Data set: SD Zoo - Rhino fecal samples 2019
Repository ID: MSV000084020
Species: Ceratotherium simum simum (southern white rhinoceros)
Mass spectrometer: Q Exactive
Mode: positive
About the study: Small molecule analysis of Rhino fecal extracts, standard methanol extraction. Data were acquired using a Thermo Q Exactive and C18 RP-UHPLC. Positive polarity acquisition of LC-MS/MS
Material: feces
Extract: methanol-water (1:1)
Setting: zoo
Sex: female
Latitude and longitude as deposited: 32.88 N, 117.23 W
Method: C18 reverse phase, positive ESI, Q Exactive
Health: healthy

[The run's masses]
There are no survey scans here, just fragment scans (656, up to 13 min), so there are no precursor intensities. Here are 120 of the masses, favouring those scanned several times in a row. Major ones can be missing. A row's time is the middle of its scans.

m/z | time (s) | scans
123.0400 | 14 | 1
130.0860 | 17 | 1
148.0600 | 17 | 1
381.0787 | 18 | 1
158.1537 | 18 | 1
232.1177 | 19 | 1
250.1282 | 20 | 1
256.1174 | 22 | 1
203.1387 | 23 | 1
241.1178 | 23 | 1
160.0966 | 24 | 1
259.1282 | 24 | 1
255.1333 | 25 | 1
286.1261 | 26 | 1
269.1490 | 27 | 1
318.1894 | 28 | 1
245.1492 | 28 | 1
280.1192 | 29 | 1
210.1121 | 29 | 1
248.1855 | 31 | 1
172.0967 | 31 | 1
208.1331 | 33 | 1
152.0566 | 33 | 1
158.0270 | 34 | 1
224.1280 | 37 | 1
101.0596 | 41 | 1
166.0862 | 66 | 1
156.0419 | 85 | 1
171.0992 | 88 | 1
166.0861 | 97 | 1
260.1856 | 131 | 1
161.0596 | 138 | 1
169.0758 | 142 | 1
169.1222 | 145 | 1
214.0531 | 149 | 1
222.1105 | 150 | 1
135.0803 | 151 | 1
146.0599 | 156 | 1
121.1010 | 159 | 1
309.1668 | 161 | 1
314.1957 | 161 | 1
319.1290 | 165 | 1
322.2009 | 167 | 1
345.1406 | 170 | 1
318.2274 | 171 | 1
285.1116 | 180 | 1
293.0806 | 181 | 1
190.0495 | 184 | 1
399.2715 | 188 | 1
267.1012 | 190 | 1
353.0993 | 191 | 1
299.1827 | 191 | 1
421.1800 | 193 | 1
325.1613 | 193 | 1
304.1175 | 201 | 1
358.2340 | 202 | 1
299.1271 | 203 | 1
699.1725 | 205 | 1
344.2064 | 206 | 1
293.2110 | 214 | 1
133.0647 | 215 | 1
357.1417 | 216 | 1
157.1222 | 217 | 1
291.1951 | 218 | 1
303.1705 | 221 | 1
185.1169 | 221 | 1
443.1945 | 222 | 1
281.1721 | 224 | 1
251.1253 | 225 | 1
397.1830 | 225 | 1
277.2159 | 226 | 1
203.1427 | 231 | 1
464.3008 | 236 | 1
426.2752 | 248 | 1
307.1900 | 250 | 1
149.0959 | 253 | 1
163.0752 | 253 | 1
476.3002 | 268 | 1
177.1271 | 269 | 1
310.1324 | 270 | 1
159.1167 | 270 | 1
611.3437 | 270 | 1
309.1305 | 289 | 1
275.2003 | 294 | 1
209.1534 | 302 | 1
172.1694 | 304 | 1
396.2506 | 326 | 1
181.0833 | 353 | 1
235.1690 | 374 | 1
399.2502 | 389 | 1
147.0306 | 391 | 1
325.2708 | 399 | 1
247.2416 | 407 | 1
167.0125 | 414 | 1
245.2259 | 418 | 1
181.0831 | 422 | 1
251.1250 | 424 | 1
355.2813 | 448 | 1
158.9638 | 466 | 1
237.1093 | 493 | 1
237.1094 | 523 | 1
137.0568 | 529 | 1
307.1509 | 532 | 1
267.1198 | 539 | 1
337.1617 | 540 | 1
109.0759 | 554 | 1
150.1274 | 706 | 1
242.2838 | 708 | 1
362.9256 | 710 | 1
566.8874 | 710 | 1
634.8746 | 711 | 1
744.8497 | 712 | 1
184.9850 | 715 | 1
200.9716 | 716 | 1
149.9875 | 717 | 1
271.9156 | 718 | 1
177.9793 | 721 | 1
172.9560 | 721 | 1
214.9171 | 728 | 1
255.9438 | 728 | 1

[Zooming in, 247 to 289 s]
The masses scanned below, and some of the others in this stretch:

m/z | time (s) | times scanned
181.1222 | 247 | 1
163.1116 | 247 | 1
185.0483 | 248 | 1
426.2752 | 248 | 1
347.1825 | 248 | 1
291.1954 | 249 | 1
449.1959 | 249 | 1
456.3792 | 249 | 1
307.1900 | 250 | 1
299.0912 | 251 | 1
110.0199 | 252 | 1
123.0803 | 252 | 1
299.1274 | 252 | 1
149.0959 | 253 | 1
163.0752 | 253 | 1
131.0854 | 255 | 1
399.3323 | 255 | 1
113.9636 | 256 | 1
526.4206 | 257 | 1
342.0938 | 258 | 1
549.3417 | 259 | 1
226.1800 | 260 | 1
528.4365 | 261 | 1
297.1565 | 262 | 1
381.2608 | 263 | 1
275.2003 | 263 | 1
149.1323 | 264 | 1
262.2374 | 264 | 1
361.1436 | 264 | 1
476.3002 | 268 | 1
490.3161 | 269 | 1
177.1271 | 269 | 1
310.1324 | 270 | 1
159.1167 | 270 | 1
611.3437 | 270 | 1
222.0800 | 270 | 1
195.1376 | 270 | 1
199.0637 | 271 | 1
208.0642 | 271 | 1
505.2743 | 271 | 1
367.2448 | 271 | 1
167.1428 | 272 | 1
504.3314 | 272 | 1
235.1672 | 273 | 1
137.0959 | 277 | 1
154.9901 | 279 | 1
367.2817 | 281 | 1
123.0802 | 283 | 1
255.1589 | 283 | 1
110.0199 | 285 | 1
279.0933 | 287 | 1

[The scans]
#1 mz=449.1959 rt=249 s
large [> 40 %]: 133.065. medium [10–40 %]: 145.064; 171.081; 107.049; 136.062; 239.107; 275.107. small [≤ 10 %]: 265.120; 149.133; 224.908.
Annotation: C27H29O6+; most likely C27H28O6 as [M+H]+. No structure assigned.
Peak formulas, by exact mass: 107.049 C7H7O+; 133.065 C9H9O+; 145.064 C10H9O+; 149.133 C11H17+; 171.081 C12H11O+; 239.107 C16H15O2+; 275.107 C19H15O2+ (C8H14O4 lost)

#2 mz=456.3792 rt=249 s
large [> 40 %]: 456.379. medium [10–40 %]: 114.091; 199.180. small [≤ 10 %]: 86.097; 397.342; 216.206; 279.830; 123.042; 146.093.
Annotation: C25H50N3O4+; most likely C25H49N3O4 as [M+H]+. No structure assigned.
Possible structures for C25H49N3O4 [M+H]+ (probability): CC(=O)NCCCCNCCCCCNC(=O)CCCCCCCCCCCCC(=O)O (in silico), p=0.21; other, p=0.79
Peak formulas, by exact mass: 86.097 C5H12N+; 114.091 C6H12NO+; 123.042 C5H5N3O+•; 199.180 C11H23N2O+; 216.206 C11H26N3O+; 397.342 C23H45N2O3+ (C2H5NO lost); 456.379 precursor

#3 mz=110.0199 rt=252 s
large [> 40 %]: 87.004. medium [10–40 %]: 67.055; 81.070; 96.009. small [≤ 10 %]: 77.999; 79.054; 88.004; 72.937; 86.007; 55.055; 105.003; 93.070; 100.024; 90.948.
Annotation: Unknown.

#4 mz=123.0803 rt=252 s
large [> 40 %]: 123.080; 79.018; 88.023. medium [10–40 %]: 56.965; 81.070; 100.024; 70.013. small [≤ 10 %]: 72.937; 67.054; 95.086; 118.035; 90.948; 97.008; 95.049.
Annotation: C8H11O+; most likely C8H10O as [M+H]+. No structure assigned.

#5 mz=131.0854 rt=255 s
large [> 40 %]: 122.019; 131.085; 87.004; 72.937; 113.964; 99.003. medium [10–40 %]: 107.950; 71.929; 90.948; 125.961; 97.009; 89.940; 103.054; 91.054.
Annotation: Tentative composition C10H11+. Some main peaks are unassigned, so the spectrum may be mixed.

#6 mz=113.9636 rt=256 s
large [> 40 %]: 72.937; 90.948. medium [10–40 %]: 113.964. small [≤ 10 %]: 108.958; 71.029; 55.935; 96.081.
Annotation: Reads as iron adduct ion (FeC2H4NO+).

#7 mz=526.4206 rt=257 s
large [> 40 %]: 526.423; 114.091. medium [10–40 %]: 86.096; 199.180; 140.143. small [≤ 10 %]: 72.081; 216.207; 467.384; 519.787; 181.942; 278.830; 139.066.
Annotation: Candidate ion formulas, none certain: C29H56N3O5+ 0.76. The first would be C29H55N3O5 as [M+H]+. Assuming C29H56N3O5+: fragments: 467.384 C27H51N2O4+, 216.207 C11H26N3O+, 199.180 C11H23N2O+, 140.143 C9H18N+, 114.091 C6H12NO+, 86.096 C5H12N+, 72.081 C4H10N+.

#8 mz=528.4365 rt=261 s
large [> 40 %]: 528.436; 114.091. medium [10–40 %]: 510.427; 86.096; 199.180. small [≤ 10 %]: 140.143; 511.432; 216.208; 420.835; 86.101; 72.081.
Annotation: C29H58N3O5+; most likely C29H57N3O5 as [M+H]+. No structure assigned.
Peak formulas, by exact mass: 72.081 C4H10N+; 86.096 C5H12N+; 114.091 C6H12NO+; 140.143 C9H18N+; 199.180 C11H23N2O+; 216.208 C11H26N3O+; 510.427 C29H56N3O4+ (H2O lost); 528.436 precursor

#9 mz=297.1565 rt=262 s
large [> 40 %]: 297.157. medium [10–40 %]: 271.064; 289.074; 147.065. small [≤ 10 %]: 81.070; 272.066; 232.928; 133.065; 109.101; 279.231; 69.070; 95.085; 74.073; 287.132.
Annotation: Reads as magnesium adduct ion (MgC9H27N3O4S+).

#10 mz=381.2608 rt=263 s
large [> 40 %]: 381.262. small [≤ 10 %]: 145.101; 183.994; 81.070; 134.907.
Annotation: Tentative composition C20H38NaO5+. A better scan would help confirm this.
Peak formulas, by exact mass: 81.070 C6H9+; 145.101 C11H13+; 381.262 precursor

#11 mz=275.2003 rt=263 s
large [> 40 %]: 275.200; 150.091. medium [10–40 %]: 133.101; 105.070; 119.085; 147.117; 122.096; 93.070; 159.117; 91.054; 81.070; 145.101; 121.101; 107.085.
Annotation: The ion is C18H27O2+.
Peak formulas, by exact mass: 81.070 C6H9+ (C12H18O2 lost); 91.054 C7H7+ (C11H20O2 lost); 93.070 C7H9+ (C11H18O2 lost); 105.070 C8H9+ (C10H18O2 lost); 107.085 C8H11+ (C10H16O2 lost); 119.085 C9H11+ (C9H16O2 lost); 121.101 C9H13+ (C9H14O2 lost); 133.101 C10H13+ (C8H14O2 lost); 145.101 C11H13+ (C7H14O2 lost); 147.117 C11H15+ (C7H12O2 lost); 159.117 C12H15+ (C6H12O2 lost); 275.200 precursor

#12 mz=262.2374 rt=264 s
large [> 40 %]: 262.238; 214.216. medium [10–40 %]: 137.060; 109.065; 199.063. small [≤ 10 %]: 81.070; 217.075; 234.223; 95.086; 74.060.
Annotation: Tentative composition C14H32NO3+.
Possible structures for C14H32NO3 [M]+ (probability): CCCCCCCCCC[N+](CO)(CO)CCO (in silico), p=0.11; CCCCCCCCCC[N+](O)(CCO)CCO (in silico), p=0.06; other, p=0.83
Peak formulas, by exact mass: 74.060 C3H8NO+ (C11H24O2 lost); 81.070 C6H9+; 95.086 C7H11+; 109.065 C7H9O+; 214.216 C13H28NO+ (CH4O2 lost); 262.238 precursor

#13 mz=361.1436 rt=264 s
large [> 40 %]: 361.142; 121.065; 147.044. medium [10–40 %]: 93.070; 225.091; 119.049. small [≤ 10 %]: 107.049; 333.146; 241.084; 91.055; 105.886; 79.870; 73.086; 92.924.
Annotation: Candidate ion formulas, none certain: C23H21O4+ 0.62. Assuming C23H21O4+: peaks explained: 225.091 C15H13O2+, 147.044 C9H7O2+, 121.065 C8H9O+, 119.049 C8H7O+, 107.049 C7H7O+, 93.070 C7H9+, 91.055 C7H7+.

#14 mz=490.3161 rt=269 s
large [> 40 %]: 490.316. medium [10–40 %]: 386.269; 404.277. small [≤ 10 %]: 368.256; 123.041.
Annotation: Tentative composition C28H44NO6+. A better scan would help confirm this.
Peak formulas, by exact mass: 368.256 C21H36O5+•; 386.269 C24H36NO3+ (C4H8O3 lost); 490.316 precursor

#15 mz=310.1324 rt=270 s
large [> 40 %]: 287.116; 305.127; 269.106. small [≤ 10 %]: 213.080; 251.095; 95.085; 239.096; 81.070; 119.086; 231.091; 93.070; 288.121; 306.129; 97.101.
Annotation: By mass alone: 119.086 C9H11+, 95.085 C7H11+, 93.070 C7H9+, 81.070 C6H9+.

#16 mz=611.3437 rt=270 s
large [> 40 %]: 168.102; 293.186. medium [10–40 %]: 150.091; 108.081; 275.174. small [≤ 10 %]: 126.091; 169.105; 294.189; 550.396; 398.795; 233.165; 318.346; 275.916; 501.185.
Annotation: Tentative composition C33H47N4O7+. Likely class: Tetrapyrroles and derivatives. A better scan would help confirm this.
Peak formulas, by exact mass: 108.081 C7H10N+; 126.091 C7H12NO+; 150.091 C9H12NO+; 168.102 C9H14NO2+; 275.174 C16H23N2O2+; 293.186 C16H25N2O3+

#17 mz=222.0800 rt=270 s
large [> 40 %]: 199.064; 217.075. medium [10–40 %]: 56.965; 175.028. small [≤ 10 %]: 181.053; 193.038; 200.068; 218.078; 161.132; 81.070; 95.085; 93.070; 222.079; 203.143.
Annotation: Reads as calcium adduct ion (CaC10H16NO2+).

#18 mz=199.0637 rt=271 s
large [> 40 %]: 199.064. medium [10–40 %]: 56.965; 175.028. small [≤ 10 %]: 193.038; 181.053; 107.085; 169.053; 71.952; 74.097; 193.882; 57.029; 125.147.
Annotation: Losses from the precursor: H2O to 181.053, CH2O to 169.053.

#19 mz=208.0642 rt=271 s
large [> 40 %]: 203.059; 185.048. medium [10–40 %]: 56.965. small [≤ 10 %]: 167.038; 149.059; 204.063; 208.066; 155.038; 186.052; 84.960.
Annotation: Reads as calcium adduct ion (CaC9H14NO2+).

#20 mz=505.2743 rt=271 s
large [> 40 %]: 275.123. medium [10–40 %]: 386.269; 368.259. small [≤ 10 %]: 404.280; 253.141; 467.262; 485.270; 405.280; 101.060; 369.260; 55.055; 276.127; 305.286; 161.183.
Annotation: By mass alone: 101.060 C5H9O2+, 55.055 C4H7+.

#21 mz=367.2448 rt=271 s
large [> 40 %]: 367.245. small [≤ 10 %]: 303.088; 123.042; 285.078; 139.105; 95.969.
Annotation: Tentative composition C19H36NaO5+.

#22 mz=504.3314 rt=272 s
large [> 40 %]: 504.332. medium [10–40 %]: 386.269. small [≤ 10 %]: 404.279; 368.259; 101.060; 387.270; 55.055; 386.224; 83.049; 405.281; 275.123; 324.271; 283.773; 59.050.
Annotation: C29H46NO6+; most likely C29H45NO6 as [M+H]+. No structure assigned.
Peak formulas, by exact mass: 55.055 C4H7+; 59.050 C3H7O+; 83.049 C5H7O+; 101.060 C5H9O2+; 368.259 C24H34NO2+ (C5H12O4 lost); 386.224 C27H30O2+•; 386.269 C24H36NO3+ (C5H10O3 lost); 404.279 C24H38NO4+ (C5H8O2 lost); 504.332 precursor

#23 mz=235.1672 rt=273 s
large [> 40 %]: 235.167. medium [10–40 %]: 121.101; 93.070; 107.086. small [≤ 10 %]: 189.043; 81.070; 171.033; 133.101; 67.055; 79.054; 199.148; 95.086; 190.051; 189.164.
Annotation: By mass alone: 133.101 C10H13+, 121.101 C9H13+, 95.086 C7H11+, 81.070 C6H9+, 67.055 C5H7+.

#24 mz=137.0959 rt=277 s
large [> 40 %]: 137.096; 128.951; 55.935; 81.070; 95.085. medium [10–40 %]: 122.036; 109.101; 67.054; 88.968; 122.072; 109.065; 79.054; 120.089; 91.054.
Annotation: The ion is C9H13O+.

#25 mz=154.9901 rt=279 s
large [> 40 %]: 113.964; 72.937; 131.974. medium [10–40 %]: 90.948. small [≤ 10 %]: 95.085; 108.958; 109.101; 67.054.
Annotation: Likely inorganic or metal-containing ion.

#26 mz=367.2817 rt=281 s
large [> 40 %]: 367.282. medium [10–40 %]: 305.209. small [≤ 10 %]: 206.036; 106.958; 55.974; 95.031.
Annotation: Tentative composition C20H40NaO4+.

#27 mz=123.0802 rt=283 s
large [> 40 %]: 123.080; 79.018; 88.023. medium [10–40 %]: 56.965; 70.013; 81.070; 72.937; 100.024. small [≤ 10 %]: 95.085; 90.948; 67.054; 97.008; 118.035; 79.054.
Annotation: C8H11O+; most likely C8H10O as [M+H]+. No structure assigned.

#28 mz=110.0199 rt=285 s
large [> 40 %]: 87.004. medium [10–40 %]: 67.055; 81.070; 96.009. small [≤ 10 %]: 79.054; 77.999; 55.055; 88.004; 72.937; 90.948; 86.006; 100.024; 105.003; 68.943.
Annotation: Not annotated.

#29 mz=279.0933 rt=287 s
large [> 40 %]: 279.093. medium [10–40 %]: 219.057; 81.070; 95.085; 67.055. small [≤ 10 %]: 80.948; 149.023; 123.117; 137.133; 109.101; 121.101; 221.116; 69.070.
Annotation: The ion is C18H16OP+.

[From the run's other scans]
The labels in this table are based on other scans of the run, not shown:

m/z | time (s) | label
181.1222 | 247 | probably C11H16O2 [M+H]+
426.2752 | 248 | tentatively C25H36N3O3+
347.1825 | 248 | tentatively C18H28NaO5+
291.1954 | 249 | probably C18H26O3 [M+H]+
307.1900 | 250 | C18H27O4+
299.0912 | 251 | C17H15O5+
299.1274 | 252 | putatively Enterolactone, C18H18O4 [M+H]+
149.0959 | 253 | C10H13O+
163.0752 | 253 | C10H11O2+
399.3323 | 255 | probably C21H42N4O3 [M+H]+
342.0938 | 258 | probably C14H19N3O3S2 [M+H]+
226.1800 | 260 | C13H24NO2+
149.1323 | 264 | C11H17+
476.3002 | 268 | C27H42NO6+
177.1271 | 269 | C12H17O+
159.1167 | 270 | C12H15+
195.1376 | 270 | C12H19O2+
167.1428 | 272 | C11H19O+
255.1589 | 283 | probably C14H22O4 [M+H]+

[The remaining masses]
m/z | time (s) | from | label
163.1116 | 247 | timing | probably [M+H-H2O]+ of the molecule that gives 181.1222 (C11H16O2)
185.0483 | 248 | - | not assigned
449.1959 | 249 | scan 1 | probably C27H28O6 [M+H]+
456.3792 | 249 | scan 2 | probably C25H49N3O4 [M+H]+
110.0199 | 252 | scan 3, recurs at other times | not assigned (perhaps background, or a peak's tail)
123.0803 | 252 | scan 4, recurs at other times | probably C8H10O [M+H]+ (perhaps background, or a peak's tail)
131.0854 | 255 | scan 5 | tentatively C10H11+ (the spectrum may be mixed)
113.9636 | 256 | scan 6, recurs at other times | probably an iron adduct ion (perhaps background, or a peak's tail)
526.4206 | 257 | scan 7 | not assigned
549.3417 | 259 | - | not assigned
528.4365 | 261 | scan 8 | probably C29H57N3O5 [M+H]+
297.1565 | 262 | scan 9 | probably a magnesium adduct ion
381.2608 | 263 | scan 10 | tentatively C20H38NaO5+
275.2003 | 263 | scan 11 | C18H27O2+
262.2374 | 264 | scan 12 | tentatively C14H32NO3+
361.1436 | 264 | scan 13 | not assigned
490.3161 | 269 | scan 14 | tentatively C28H44NO6+
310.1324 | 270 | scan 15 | not assigned
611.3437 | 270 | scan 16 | tentatively C33H47N4O7+
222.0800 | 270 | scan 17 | probably a calcium adduct ion
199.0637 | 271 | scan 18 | not assigned
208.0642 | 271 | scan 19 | probably a calcium adduct ion
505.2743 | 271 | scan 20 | not assigned
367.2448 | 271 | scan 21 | tentatively C19H36NaO5+
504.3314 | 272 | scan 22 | probably C29H45NO6 [M+H]+
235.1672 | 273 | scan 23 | not assigned
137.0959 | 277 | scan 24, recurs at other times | probably C9H13O+ (perhaps background, or a peak's tail)
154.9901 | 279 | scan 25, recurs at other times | probably an inorganic or metal-containing ion (perhaps background, or a peak's tail)
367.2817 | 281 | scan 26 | tentatively C20H40NaO4+
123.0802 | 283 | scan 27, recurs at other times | probably C8H10O [M+H]+ (perhaps background, or a peak's tail)
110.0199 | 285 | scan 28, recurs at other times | not assigned (perhaps background, or a peak's tail)
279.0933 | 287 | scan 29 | probably C18H16OP+

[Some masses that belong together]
- At 247 s, 2 masses probably come from one molecule, C11H16O2: 181.1222 [M+H]+ and 163.1116 [M+H-H2O]+.